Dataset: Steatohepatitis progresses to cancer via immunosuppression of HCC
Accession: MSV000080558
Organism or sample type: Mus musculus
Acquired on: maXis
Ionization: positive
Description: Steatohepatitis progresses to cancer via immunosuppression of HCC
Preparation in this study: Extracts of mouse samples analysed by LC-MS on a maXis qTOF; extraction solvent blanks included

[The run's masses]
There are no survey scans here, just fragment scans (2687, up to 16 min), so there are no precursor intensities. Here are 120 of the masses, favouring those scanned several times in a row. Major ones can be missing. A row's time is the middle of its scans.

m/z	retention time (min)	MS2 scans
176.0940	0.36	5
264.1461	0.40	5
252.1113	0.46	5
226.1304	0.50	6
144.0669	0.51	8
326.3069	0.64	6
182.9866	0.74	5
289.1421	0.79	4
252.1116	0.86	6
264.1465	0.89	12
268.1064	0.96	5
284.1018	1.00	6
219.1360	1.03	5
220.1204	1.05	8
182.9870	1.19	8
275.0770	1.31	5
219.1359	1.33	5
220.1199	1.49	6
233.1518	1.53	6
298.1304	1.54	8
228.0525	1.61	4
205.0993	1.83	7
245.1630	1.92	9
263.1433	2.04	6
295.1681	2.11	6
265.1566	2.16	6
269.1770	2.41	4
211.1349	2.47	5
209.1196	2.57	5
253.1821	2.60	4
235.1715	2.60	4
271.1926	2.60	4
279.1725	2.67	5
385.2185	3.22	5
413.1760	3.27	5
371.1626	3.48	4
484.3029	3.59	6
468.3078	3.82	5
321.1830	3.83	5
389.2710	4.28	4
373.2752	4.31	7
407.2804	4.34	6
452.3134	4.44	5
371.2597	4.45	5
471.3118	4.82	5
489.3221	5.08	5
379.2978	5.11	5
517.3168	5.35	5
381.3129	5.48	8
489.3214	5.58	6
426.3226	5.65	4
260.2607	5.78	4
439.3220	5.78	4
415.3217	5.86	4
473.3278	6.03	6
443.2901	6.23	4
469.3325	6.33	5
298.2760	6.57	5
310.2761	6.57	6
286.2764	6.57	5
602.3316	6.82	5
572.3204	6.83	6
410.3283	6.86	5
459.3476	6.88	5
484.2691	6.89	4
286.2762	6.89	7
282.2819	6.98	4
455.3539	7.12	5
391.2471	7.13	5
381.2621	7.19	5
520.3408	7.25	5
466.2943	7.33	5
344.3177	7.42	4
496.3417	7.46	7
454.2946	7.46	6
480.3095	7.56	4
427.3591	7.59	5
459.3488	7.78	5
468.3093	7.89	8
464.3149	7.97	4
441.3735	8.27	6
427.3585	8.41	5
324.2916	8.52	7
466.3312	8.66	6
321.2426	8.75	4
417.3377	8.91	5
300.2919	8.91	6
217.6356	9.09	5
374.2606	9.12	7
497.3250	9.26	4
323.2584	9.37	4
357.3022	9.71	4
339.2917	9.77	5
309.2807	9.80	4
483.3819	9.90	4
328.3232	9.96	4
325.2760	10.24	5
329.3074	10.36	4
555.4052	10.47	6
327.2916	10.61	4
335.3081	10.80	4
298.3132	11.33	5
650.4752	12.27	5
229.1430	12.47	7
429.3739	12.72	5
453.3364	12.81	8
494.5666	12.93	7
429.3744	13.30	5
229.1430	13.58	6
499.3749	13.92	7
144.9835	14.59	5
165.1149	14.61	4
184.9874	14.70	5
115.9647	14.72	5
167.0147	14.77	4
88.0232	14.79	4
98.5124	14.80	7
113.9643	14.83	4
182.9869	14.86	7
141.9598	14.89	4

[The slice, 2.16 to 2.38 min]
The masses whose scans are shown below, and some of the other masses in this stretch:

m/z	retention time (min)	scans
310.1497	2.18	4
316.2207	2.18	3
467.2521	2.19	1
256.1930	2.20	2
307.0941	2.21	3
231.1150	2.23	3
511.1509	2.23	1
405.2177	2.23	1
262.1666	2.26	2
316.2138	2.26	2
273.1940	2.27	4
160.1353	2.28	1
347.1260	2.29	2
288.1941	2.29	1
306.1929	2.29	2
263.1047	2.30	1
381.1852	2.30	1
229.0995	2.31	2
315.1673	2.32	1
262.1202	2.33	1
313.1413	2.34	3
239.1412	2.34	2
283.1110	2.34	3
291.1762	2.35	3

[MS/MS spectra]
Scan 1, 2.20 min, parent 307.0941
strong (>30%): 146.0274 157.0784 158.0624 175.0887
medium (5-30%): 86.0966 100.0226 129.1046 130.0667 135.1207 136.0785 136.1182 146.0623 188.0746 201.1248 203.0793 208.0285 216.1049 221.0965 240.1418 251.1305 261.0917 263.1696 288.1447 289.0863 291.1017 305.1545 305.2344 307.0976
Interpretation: Fragments with one fitting formula: 130.0667 C9H8N+, 86.0966 C5H12N+. Commonly read as 130.0667 (indole methylene), 86.0966 (leucine or isoleucine immonium), though other structures fit.

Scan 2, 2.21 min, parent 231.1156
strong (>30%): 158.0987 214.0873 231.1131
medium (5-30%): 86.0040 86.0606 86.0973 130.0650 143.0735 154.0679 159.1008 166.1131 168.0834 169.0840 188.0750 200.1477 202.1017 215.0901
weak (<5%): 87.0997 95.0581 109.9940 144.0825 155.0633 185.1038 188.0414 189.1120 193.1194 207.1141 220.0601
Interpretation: The ion is C13H15N2O2+. A better scan would help confirm this. Much of the strong signal is not assigned to this ion.

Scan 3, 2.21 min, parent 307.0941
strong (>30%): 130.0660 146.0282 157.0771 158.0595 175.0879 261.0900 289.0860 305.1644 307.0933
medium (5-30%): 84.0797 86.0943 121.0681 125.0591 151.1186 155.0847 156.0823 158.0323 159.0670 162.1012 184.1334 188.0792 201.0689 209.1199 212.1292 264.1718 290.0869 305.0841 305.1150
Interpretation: Mass differences fit CH2O2 to 261.0900. Fragments with one fitting formula: 156.0823 C11H10N+, 130.0660 C9H8N+, 84.0797 C5H10N+. Commonly read as 130.0660 (indole methylene), though other structures fit. Ranked ion formulas (unconfirmed): C11H19N2O6S+ 0.14.

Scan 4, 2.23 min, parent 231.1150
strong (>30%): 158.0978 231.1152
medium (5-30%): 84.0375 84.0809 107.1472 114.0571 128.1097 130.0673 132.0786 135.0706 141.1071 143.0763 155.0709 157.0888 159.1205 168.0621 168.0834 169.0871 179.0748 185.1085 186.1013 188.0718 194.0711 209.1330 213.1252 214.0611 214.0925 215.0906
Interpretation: Ion formula probably C13H15N2O2+.
Candidates for C13H14N2O2 [M+H]+, with the chance of each: N-[2-(2-methyl-1H-indol-3-yl)ethyl]-2-oxoacetamide, Cc1[nH]c2ccccc2c1CCNC(=O)C=O, p=10%; Tetrahydroharman-3-carboxylic acid, CC1NC(C(=O)O)Cc2c1[nH]c1ccccc21, p=6%; not listed, p=84%
Peaks: 84.0809 C5H10N+; 158.0978 C11H12N+; 185.1085 C12H13N2+; 188.0718 C11H10NO2+; 231.1152 C13H15N2O2+ (precursor)

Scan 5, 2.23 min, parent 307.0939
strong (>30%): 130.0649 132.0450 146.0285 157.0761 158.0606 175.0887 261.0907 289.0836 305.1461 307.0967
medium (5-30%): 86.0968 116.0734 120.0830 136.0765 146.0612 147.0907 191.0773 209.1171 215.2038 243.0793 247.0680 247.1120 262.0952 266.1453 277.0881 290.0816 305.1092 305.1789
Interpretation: Ion formula probably C14H15N2O6+.
Peaks: 130.0649 C9H8N+; 132.0450 C8H6NO+; 136.0765 C8H10NO+; 146.0612 C9H8NO+; 157.0761 C10H9N2+; 158.0606 C10H8NO+; 175.0887 C10H11N2O+; 243.0793 C13H11N2O3+; 289.0836 C14H13N2O5+; 307.0967 C14H15N2O6+ (precursor)

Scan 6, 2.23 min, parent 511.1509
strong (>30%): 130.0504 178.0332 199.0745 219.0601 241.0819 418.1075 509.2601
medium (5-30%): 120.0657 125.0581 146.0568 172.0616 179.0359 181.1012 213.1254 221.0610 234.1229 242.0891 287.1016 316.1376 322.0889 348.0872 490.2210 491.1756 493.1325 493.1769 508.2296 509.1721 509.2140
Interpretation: Ion formula probably C27H24N2NaO7+. Another ion of the same compound would help confirm this.
Peaks: 120.0657 C4H10NO3+; 125.0581 C5H10NaO2+; 130.0504 C5H8NO3+; 146.0568 C7H9NNaO+; 172.0616 C7H10NO4+; 178.0332 C3H9NNaO6+; 181.1012 C14H13+; 221.0610 C15H9O2+

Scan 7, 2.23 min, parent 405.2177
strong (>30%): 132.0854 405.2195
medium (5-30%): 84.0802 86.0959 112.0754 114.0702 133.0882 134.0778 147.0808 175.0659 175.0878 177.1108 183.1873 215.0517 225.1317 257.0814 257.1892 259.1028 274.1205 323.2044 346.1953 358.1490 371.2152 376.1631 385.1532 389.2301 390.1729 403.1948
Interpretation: Fragments with one fitting formula: 86.0959 C5H12N+, 84.0802 C5H10N+. Commonly read as 84.0802 (lysine or pipecolate immonium), though other structures fit.

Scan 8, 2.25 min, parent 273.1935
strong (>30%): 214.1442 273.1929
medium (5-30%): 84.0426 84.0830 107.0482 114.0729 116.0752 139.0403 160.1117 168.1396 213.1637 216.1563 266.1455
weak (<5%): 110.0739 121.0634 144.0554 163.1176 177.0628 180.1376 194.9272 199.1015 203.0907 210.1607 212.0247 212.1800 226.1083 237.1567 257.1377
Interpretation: Likely formula C12H24N4O3 ([M+H]+, ion C12H25N4O3+). Class: Carboxylic acids and derivatives. A better scan would help confirm this.
Candidates for C12H24N4O3 [M+H]+, with the chance of each: CCC(C)C(NC(=O)CCCCNC(=N)N)C(=O)O (in silico), p=11%; CC(C)CC(NC(=O)CCCCNC(=N)N)C(=O)O (in silico), p=7%; not listed, p=82%
Peaks: 139.0403 C7H7O3+; 144.0554 C8H6N3+; 160.1117 C11H14N+; 168.1396 C10H18NO+; 210.1607 C11H20N3O+; 214.1442 C11H20NO3+; 273.1929 C12H25N4O3+ (precursor)

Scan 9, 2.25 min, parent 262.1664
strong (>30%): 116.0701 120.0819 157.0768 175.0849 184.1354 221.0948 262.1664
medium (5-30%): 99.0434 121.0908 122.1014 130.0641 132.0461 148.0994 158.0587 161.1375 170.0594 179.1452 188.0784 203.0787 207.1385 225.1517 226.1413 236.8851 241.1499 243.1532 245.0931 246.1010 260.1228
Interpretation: The ion is C12H24NO5+. A better scan would help confirm this.

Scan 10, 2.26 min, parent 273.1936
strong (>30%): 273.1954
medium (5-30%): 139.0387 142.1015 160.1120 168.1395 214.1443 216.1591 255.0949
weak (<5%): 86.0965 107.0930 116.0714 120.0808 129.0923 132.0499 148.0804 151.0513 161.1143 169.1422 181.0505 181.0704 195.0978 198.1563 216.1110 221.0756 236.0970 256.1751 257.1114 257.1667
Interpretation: The ion is C12H25N4O3+. A better scan would help confirm this.

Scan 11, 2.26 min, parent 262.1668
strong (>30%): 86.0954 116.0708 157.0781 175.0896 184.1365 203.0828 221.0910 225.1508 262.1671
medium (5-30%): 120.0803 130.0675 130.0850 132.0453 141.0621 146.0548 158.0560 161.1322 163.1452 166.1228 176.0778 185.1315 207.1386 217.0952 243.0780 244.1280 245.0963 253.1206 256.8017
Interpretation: The ion is C12H24NO5+. A better scan would help confirm this. Much of the strong signal is not assigned to this ion.

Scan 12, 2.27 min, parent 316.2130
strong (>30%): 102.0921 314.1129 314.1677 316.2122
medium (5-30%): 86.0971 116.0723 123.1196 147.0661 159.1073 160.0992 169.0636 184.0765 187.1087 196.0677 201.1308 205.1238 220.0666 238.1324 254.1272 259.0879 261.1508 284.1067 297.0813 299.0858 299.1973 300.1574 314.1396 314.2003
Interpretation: Fragments with one fitting formula: 116.0723 C5H10NO2+, 86.0971 C5H12N+. Commonly read as 86.0971 (leucine or isoleucine immonium), though other structures fit.

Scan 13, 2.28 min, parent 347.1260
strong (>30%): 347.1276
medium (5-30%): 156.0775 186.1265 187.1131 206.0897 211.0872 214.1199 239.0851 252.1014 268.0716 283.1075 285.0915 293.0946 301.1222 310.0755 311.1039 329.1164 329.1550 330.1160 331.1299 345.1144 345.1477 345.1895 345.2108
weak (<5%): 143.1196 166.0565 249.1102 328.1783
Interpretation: Ion formula probably C17H19N2O6+. A better scan would help confirm this.

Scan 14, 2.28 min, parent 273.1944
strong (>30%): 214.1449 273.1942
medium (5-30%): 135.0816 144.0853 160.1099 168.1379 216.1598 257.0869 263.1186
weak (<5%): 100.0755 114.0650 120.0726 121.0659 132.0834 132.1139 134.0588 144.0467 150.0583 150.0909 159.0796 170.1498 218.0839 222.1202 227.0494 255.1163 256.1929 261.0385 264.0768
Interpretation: Likely formula C12H24N4O3 ([M+H]+, ion C12H25N4O3+). Class: Carboxylic acids and derivatives. A better scan would help confirm this.
Candidates for C12H24N4O3 [M+H]+, with the chance of each: CCC(C)C(NC(=O)CCCCNC(=N)N)C(=O)O (in silico), p=15%; CC(C)CC(NC(=O)CCCCNC(=N)N)C(=O)O (in silico), p=4%; not listed, p=81%
Peaks: 100.0755 C5H10NO+; 121.0659 C8H9O+; 132.1139 C5H14N3O+; 135.0816 C9H11O+; 150.0909 C9H12NO+; 214.1449 C11H20NO3+; 216.1598 C11H22NO3+; 273.1942 C12H25N4O3+ (precursor)

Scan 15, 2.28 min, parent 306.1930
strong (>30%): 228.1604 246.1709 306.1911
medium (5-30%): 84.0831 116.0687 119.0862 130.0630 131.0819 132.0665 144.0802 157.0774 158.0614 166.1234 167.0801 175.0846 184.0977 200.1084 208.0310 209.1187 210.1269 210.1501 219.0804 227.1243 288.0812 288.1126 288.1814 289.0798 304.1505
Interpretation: Mass differences fit H2O to 288.1814, C2H4O2 to 246.1709. Fragments with one fitting formula: 132.0665 C5H10NO3+, 119.0862 C9H11+.

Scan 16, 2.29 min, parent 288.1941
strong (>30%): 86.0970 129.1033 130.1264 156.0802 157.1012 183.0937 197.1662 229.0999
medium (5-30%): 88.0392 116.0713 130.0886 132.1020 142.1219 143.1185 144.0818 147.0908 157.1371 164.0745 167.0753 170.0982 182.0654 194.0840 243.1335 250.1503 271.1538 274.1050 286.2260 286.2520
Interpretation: Likely formula C13H25N3O4 ([M+H]+, ion C13H26N3O4+). A better scan would help confirm this.
Candidates for C13H25N3O4 [M+H]+, with the chance of each: Gly-Val-Leu, CC(C)CC(NC(=O)C(NC(=O)CN)C(C)C)C(=O)O, p=10%; Val-Gly-Ile, CCC(C)C(NC(=O)CNC(=O)C(N)C(C)C)C(=O)O, p=5%; Gly-Val-Ile, CCC(C)C(NC(=O)C(NC(=O)CN)C(C)C)C(=O)O, p=3%; not listed, p=82%
Peaks: 86.0970 C5H12N+; 88.0392 C3H6NO2+; 116.0713 C5H10NO2+; 129.1033 C6H13N2O+; 132.1020 C6H14NO2+; 142.1219 C8H16NO+; 143.1185 C7H15N2O+; 144.0818 C10H10N+; 147.0908 C9H11N2+; 156.0802 C11H10N+; 157.1012 C12H13+; 170.0982 C12H12N+; 197.1662 C11H21N2O+; 243.1335 C11H19N2O4+

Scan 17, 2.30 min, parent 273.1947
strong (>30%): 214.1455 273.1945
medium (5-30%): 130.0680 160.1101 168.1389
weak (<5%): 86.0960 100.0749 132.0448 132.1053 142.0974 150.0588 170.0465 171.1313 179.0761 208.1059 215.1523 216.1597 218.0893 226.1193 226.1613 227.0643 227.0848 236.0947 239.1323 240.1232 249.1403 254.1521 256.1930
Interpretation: Likely formula C12H24N4O3 ([M+H]+, ion C12H25N4O3+). Class: Carboxylic acids and derivatives. A better scan would help confirm this.
Candidates for C12H24N4O3 [M+H]+, with the chance of each: CCC(C)C(NC(=O)CCCCNC(=N)N)C(=O)O (in silico), p=10%; CC(C)CC(NC(=O)CCCCNC(=N)N)C(=O)O (in silico), p=6%; not listed, p=84%
Peaks: 86.0960 C5H12N+; 132.0448 C8H6NO+; 142.0974 C6H12N3O+; 168.1389 C10H18NO+; 214.1455 C11H20NO3+; 216.1597 C11H22NO3+; 273.1945 C12H25N4O3+ (precursor)

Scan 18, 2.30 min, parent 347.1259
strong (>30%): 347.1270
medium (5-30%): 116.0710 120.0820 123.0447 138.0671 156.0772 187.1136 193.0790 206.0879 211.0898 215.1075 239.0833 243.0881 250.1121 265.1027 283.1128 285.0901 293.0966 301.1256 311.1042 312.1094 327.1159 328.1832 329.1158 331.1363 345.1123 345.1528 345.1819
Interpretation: Ion formula probably C17H19N2O6+. A better scan would help confirm this.

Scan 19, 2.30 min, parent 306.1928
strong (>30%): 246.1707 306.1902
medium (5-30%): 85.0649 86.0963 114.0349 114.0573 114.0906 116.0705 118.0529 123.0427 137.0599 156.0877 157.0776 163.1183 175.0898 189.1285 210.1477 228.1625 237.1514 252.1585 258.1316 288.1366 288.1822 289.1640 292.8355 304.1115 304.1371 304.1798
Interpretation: Mass differences fit H2O to 288.1822, C2H4O2 to 246.1707. Fragments with one fitting formula: 116.0705 C5H10NO2+, 86.0963 C5H12N+. Commonly read as 86.0963 (leucine or isoleucine immonium), though other structures fit.

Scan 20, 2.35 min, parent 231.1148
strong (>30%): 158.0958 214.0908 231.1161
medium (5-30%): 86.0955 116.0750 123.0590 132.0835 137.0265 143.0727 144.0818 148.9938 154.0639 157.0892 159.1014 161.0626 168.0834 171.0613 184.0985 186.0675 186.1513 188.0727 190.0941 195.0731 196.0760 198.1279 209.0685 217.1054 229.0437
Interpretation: Fragments with one fitting formula: 144.0818 C10H10N+, 86.0955 C5H12N+. Commonly read as 86.0955 (leucine or isoleucine immonium), though other structures fit.

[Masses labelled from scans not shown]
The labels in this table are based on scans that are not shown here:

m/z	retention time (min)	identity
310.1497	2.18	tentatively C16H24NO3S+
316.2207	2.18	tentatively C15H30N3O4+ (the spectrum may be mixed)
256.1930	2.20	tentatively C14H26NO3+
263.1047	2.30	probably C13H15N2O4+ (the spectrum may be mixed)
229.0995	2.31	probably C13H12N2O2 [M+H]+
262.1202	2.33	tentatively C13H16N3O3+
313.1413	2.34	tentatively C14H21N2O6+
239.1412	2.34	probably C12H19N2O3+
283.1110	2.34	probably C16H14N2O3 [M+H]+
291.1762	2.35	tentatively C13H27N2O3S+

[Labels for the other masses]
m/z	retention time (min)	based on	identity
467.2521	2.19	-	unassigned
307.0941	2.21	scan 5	tentatively C14H15N2O6+
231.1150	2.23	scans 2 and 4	probably C13H15N2O2+ (the spectrum may be mixed)
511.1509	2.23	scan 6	tentatively C27H24N2NaO7+
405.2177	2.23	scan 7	unassigned
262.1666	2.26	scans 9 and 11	probably C12H24NO5+
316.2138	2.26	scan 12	unassigned
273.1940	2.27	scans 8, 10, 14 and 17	probably C12H24N4O3 [M+H]+
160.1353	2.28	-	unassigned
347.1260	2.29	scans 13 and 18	tentatively C17H19N2O6+
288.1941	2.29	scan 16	probably C13H25N3O4 [M+H]+
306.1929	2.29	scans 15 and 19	unassigned
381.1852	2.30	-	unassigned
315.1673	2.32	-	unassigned